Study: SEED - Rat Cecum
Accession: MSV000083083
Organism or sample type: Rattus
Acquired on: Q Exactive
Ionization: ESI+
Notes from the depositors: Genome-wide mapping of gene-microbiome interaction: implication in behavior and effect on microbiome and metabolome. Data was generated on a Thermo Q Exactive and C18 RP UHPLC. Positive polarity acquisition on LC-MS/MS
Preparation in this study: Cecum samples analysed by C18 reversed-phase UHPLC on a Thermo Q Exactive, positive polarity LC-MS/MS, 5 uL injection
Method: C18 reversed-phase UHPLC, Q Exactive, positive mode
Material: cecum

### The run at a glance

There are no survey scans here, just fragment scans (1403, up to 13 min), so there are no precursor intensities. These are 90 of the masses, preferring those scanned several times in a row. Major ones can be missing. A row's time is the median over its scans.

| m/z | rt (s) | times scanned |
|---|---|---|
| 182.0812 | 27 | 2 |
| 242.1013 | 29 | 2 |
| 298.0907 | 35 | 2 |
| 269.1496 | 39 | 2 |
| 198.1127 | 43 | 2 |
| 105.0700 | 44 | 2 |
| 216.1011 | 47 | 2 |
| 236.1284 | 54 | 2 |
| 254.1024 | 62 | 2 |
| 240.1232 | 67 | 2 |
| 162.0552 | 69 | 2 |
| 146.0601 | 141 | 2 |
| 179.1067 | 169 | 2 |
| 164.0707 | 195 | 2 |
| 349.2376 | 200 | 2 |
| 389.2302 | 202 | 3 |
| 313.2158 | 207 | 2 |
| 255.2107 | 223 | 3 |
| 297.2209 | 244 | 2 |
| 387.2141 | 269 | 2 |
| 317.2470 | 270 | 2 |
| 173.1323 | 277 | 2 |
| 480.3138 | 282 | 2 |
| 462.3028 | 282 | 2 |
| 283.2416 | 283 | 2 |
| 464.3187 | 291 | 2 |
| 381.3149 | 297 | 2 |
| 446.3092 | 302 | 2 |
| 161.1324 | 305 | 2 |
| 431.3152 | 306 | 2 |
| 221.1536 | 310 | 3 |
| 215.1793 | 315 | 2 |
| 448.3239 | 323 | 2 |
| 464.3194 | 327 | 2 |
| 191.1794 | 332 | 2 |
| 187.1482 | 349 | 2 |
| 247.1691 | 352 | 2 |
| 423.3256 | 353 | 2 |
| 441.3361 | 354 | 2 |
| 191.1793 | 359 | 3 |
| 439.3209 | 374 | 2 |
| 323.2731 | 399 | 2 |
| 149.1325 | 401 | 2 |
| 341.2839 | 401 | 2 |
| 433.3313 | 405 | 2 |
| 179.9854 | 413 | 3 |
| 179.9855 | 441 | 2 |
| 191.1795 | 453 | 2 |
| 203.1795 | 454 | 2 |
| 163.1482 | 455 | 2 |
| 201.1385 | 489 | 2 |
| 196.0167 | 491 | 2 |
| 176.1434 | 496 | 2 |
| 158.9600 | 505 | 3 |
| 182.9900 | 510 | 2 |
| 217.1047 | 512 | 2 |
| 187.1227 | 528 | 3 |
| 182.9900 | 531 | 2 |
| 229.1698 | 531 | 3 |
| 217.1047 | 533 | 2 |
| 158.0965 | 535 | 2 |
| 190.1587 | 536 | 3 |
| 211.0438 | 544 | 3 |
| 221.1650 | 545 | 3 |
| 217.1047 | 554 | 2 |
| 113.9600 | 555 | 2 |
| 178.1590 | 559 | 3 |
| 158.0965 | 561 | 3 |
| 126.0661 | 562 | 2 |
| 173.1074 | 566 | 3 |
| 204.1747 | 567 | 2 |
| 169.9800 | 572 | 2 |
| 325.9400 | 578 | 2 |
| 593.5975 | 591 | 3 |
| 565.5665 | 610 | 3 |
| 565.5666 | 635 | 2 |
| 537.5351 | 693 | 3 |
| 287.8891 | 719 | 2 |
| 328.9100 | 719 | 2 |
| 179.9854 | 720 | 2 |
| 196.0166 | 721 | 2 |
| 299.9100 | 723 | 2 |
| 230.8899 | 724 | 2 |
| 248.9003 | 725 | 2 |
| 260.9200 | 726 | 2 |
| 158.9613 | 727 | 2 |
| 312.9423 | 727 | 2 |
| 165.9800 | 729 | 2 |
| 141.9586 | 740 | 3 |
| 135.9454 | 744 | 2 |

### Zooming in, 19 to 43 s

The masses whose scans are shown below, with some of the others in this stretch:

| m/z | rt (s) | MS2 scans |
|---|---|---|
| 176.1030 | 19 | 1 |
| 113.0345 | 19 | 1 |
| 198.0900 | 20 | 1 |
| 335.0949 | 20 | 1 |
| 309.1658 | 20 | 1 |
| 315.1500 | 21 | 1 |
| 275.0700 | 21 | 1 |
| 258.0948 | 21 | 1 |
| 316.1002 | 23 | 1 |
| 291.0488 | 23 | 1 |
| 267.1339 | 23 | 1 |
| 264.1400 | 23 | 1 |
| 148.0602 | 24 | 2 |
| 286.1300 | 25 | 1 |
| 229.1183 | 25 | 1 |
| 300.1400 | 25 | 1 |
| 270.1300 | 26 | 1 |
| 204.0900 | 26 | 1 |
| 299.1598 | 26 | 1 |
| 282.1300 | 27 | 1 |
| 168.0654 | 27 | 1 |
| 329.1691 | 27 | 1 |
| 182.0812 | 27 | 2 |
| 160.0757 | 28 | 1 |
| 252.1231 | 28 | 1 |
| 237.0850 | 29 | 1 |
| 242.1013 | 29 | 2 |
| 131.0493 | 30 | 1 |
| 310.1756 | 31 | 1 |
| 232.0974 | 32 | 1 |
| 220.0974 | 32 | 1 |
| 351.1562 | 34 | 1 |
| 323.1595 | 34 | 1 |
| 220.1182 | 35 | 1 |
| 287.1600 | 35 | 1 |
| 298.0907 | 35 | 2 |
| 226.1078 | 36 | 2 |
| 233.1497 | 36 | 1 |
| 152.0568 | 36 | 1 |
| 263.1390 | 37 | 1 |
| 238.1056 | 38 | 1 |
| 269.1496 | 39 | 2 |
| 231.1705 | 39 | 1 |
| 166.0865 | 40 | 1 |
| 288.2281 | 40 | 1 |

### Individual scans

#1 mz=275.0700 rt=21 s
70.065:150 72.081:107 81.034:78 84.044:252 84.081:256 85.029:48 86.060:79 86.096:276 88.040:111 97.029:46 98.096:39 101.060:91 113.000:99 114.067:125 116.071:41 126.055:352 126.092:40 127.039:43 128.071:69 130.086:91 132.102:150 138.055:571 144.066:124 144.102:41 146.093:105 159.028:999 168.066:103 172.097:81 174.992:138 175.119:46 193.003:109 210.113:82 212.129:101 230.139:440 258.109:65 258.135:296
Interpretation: By mass alone: 172.097 C8H14NO3+, 144.066 C6H10NO3+, 138.055 C7H8NO2+, 132.102 C6H14NO2+, 130.086 C6H12NO2+, 128.071 C6H10NO2+, 126.055 C6H8NO2+, 101.060 C5H9O2+, 88.040 C3H6NO2+, 86.096 C5H12N+, 86.060 C4H8NO+, 84.081 C5H10N+, 84.044 C4H6NO+, 81.034 C5H5O+, 72.081 C4H10N+, 70.065 C4H8N+. Often a marker: 86.096 (leucine or isoleucine immonium), 84.081 (lysine or pipecolate immonium), 84.044 (glutamate or glutamine fragment); isomers are possible. No confident formula. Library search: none.

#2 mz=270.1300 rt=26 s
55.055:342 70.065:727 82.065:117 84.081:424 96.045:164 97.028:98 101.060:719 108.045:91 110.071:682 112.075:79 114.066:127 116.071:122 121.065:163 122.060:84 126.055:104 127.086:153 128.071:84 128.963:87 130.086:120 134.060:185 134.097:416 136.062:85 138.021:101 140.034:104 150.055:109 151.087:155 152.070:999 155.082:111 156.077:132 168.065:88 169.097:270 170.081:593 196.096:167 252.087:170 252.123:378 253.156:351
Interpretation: By mass alone: 136.062 C5H6N5+, 134.097 C9H12N+, 130.086 C6H12NO2+, 128.071 C6H10NO2+, 116.071 C5H10NO2+, 101.060 C5H9O2+, 84.081 C5H10N+, 82.065 C5H8N+, 70.065 C4H8N+, 55.055 C4H7+. Often a marker: 84.081 (lysine or pipecolate immonium), 70.065 (proline immonium); isomers are possible. No confident formula. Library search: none.

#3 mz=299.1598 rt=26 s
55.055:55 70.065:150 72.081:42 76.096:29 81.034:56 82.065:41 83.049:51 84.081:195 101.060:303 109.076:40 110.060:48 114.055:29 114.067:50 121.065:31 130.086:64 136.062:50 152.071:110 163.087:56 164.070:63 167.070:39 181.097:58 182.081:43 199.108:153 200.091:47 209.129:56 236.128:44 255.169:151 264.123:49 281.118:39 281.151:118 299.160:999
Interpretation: Ion formula probably C14H23N2O5+.
Assigned peaks:
- 299.160 = C14H23N2O5+ precursor
- 281.151 = C14H21N2O4+
- 264.123 = C14H18NO4+
- 255.169 = C13H23N2O3+
- 236.128 = C13H18NO3+
- 209.129 = C11H17N2O2+
- 200.091 = C9H14NO4+
- 199.108 = C9H15N2O3+
- 182.081 = C9H12NO3+
- 181.097 = C9H13N2O2+
- 167.070 = C9H11O3+
- 164.070 = C9H10NO2+
- 163.087 = C9H11N2O+
- 152.071 = C8H10NO2+
- 130.086 = C6H12NO2+
- 121.065 = C8H9O+
- 114.055 = C5H8NO2+
- 110.060 = C6H8NO+
- 109.076 = C6H9N2+
- 101.060 = C5H9O2+
- 84.081 = C5H10N+
- 83.049 = C5H7O+
- 82.065 = C5H8N+
- 81.034 = C5H5O+
- 72.081 = C4H10N+
- 70.065 = C4H8N+
- 55.055 = C4H7+

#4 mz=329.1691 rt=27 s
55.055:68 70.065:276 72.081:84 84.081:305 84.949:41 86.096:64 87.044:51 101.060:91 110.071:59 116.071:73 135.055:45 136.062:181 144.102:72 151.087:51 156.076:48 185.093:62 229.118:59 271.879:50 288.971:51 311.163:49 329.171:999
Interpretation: By mass alone: 156.076 C6H10N3O2+, 151.087 C8H11N2O+, 144.102 C7H14NO2+, 136.062 C5H6N5+, 116.071 C5H10NO2+, 110.071 C5H8N3+, 101.060 C5H9O2+, 87.044 C4H7O2+, 86.096 C5H12N+, 84.081 C5H10N+, 72.081 C4H10N+, 70.065 C4H8N+, 55.055 C4H7+. Often a marker: 136.062 (protonated adenine), 110.071 (histidine immonium), 86.096 (leucine or isoleucine immonium); isomers are possible. No confident formula. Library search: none.

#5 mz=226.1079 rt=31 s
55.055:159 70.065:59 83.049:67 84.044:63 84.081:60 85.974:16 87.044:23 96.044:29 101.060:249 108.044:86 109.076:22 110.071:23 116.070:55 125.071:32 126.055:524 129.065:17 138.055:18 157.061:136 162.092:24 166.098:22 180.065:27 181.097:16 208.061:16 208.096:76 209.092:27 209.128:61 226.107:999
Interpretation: The ion is C11H16NO4+.
Assigned peaks:
- 226.107 = C11H16NO4+ precursor
- 208.096 = C11H14NO3+
- 180.065 = C9H10NO3+
- 162.092 = C10H12NO+
- 126.055 = C6H8NO2+
- 116.070 = C5H10NO2+
- 108.044 = C6H6NO+
- 101.060 = C5H9O2+
- 96.044 = C5H6NO+
- 87.044 = C4H7O2+
- 84.081 = C5H10N+
- 84.044 = C4H6NO+
- 83.049 = C5H7O+
- 70.065 = C4H8N+
- 55.055 = C4H7+
Structure candidates for C11H15NO4 [M+H]+, most likely first:
- 5-(3-hydroxy-2-methyl-4-oxo-1-pyridinyl)pentanoic acid, Cc1c(O)c(=O)ccn1CCCCC(=O)O 0.27
- not listed 0.73

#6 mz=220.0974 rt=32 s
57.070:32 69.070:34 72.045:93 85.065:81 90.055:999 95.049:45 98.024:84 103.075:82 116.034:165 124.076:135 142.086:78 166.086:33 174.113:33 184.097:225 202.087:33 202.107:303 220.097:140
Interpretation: Ion formula probably C12H14NO3+.
Assigned peaks:
- 220.097 = C12H14NO3+ precursor
- 124.076 = C7H10NO+
- 116.034 = C4H6NO3+
- 98.024 = C4H4NO2+
- 95.049 = C6H7O+
- 90.055 = C3H8NO2+
- 85.065 = C5H9O+
- 72.045 = C3H6NO+

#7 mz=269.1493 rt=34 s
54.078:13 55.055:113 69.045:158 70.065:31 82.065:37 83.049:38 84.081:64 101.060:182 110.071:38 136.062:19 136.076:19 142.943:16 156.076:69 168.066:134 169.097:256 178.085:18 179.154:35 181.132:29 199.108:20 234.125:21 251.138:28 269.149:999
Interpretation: Ion formula probably C13H21N2O4+. Another ion of the same compound would help confirm this.
Assigned peaks:
- 269.149 = C13H21N2O4+ precursor
- 199.108 = C9H15N2O3+
- 179.154 = C11H19N2+
- 178.085 = C10H12NO2+
- 169.097 = C8H13N2O2+
- 168.066 = C8H10NO3+
- 136.076 = C8H10NO+
- 101.060 = C5H9O2+
- 84.081 = C5H10N+
- 83.049 = C5H7O+
- 82.065 = C5H8N+
- 70.065 = C4H8N+
- 69.045 = C3H5N2+
- 55.055 = C4H7+

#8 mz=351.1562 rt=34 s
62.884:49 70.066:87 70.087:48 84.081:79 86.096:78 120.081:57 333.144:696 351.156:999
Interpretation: By mass alone: 120.081 C8H10N+, 86.096 C5H12N+, 84.081 C5H10N+, 70.066 C4H8N+. Candidate ion formulas, none certain: C17H23N2O6+ 0.24. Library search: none.

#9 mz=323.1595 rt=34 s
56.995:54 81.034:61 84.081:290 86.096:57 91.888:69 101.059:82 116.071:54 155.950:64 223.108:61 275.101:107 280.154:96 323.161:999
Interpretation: Precursor loses HNCO to 280.154. By mass alone: 116.071 C5H10NO2+, 101.059 C5H9O2+, 86.096 C5H12N+, 84.081 C5H10N+, 81.034 C5H5O+. Often a marker: 86.096 (leucine or isoleucine immonium), 84.081 (lysine or pipecolate immonium); isomers are possible. No confident formula. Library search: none.

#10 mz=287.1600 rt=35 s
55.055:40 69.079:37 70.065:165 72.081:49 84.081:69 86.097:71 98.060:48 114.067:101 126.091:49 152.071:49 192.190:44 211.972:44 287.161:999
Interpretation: The ion is C13H23N2O5+.
Assigned peaks:
- 287.161 = C13H23N2O5+ precursor
- 152.071 = C8H10NO2+
- 126.091 = C7H12NO+
- 98.060 = C5H8NO+
- 86.097 = C5H12N+
- 84.081 = C5H10N+
- 72.081 = C4H10N+
- 70.065 = C4H8N+
- 55.055 = C4H7+

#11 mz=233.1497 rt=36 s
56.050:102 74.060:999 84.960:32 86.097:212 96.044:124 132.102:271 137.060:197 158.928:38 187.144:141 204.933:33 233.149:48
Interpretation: Likely formula C10H20N2O4 ([M+H]+, ion C10H21N2O4+). Likely class: Carboxylic acids and derivatives.
Assigned peaks:
- 233.149 = C10H21N2O4+ precursor
- 187.144 = C9H19N2O2+
- 137.060 = C8H9O2+
- 132.102 = C6H14NO2+
- 96.044 = C5H6NO+
- 86.097 = C5H12N+
- 74.060 = C3H8NO+
- 56.050 = C3H6N+

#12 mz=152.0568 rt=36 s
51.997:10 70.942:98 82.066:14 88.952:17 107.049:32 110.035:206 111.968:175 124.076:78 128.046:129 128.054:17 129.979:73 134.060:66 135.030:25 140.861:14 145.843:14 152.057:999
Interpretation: The ion is C5H6N5O+.

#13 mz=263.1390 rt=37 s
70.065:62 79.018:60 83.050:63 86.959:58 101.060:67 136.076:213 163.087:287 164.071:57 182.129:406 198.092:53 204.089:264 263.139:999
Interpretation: The ion is C14H19N2O3+. This scan alone may not settle the call.
Assigned peaks:
- 263.139 = C14H19N2O3+ precursor
- 204.089 = C11H12N2O2+•
- 198.092 = C13H12NO+
- 164.071 = C9H10NO2+
- 163.087 = C9H11N2O+
- 136.076 = C8H10NO+
- 101.060 = C5H9O2+
- 83.050 = C5H7O+
- 79.018 = C5H3O+
- 70.065 = C4H8N+

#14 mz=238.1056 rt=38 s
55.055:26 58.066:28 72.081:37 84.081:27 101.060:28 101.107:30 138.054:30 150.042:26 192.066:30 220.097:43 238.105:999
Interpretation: Likely formula C10H17NO4 ([M+Na]+, ion C10H17NNaO4+). Another ion of the same compound would help confirm this.
Assigned peaks:
- 238.105 = C10H17NNaO4+ precursor
- 138.054 = C7H8NO2+
- 101.060 = C5H9O2+
- 84.081 = C5H10N+
- 72.081 = C4H10N+
- 58.066 = C3H8N+
- 55.055 = C4H7+

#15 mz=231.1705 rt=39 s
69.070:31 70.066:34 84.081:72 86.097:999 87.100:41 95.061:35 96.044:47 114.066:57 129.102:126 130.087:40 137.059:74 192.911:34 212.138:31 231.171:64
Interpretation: Likely formula C11H22N2O3 ([M+H]+, ion C11H23N2O3+). Likely class: Carboxylic acids and derivatives.
Assigned peaks:
- 231.171 = C11H23N2O3+ precursor
- 129.102 = C6H13N2O+
- 96.044 = C5H6NO+
- 86.097 = C5H12N+
- 84.081 = C5H10N+

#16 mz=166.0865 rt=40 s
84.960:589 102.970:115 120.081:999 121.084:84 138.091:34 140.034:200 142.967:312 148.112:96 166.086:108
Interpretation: Likely Phenylalanine, NC(Cc1ccccc1)C(=O)O (C9H11NO2, [M+H]+). Much of the strong signal is not assigned to this ion.

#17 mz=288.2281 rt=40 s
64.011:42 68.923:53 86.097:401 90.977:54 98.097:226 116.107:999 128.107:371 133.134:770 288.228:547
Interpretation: Likely formula C14H29N3O3 ([M+H]+, ion C14H30N3O3+). Likely class: Carboxylic acids and derivatives.
Assigned peaks:
- 288.228 = C14H30N3O3+ precursor
- 133.134 = C6H17N2O+
- 128.107 = C7H14NO+
- 116.107 = C6H14NO+
- 98.097 = C6H12N+
- 86.097 = C5H12N+

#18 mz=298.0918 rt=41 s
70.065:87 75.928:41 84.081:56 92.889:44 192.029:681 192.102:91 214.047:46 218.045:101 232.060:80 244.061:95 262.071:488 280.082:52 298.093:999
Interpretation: Likely formula C13H15NO7 ([M+H]+, ion C13H16NO7+).
Assigned peaks:
- 298.093 = C13H16NO7+ precursor
- 280.082 = C13H14NO6+
- 262.071 = C13H12NO5+
- 244.061 = C13H10NO4+
- 232.060 = C12H10NO4+
- 218.045 = C11H8NO4+
- 192.102 = C11H14NO2+
- 192.029 = C9H6NO4+
- 84.081 = C5H10N+
- 70.065 = C4H8N+

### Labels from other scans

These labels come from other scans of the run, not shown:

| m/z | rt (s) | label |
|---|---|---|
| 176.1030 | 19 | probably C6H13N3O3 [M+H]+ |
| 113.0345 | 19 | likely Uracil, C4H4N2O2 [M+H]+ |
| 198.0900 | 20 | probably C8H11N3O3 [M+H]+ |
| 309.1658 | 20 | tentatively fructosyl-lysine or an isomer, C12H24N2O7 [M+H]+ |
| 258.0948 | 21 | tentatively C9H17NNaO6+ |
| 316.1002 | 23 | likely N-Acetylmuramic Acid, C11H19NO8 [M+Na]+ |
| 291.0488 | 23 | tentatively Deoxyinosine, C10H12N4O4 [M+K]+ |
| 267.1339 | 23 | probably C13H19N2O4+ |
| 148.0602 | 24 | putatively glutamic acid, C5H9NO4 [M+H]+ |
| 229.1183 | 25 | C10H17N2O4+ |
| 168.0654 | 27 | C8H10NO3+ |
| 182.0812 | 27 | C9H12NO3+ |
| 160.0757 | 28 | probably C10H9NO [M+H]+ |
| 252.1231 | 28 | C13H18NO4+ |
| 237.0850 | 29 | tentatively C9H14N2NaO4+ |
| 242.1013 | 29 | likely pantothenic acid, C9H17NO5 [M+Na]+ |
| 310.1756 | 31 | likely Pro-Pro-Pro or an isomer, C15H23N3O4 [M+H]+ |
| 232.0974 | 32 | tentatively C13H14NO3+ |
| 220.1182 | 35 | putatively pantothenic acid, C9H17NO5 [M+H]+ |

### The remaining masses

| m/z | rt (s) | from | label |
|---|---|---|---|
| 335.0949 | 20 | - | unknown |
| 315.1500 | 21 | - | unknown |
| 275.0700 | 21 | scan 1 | unknown |
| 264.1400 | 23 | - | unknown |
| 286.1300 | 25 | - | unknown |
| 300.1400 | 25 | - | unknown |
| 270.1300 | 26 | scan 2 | unknown |
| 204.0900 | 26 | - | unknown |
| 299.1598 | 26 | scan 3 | tentatively C14H23N2O5+ |
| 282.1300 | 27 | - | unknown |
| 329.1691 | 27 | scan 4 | unknown |
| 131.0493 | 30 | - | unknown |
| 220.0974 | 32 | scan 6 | tentatively C12H14NO3+ |
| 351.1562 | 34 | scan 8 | unknown |
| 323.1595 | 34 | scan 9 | unknown |
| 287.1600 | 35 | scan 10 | C13H23N2O5+ |
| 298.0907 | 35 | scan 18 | probably C13H15NO7 [M+H]+ |
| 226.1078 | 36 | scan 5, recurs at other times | C11H16NO4+ (perhaps background, or a peak's tail) |
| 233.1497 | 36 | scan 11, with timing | probably [M+NH4]+ of the molecule that gives 238.1056 (C10H17NO4) |
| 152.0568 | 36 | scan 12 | probably C5H6N5O+ |
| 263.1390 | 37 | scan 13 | probably C14H19N2O3+ |
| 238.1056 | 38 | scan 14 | probably C10H17NO4 [M+Na]+ |
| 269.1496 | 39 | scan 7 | tentatively C13H21N2O4+ |
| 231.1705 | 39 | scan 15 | probably C11H22N2O3 [M+H]+ |
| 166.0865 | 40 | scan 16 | likely Phenylalanine, C9H11NO2 [M+H]+ (the spectrum may be mixed) |
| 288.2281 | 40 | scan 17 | probably C14H29N3O3 [M+H]+ |

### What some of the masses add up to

- At 38 s, 2 masses probably come from one molecule, C10H17NO4: 238.1056 [M+Na]+ and 233.1497 [M+NH4]+.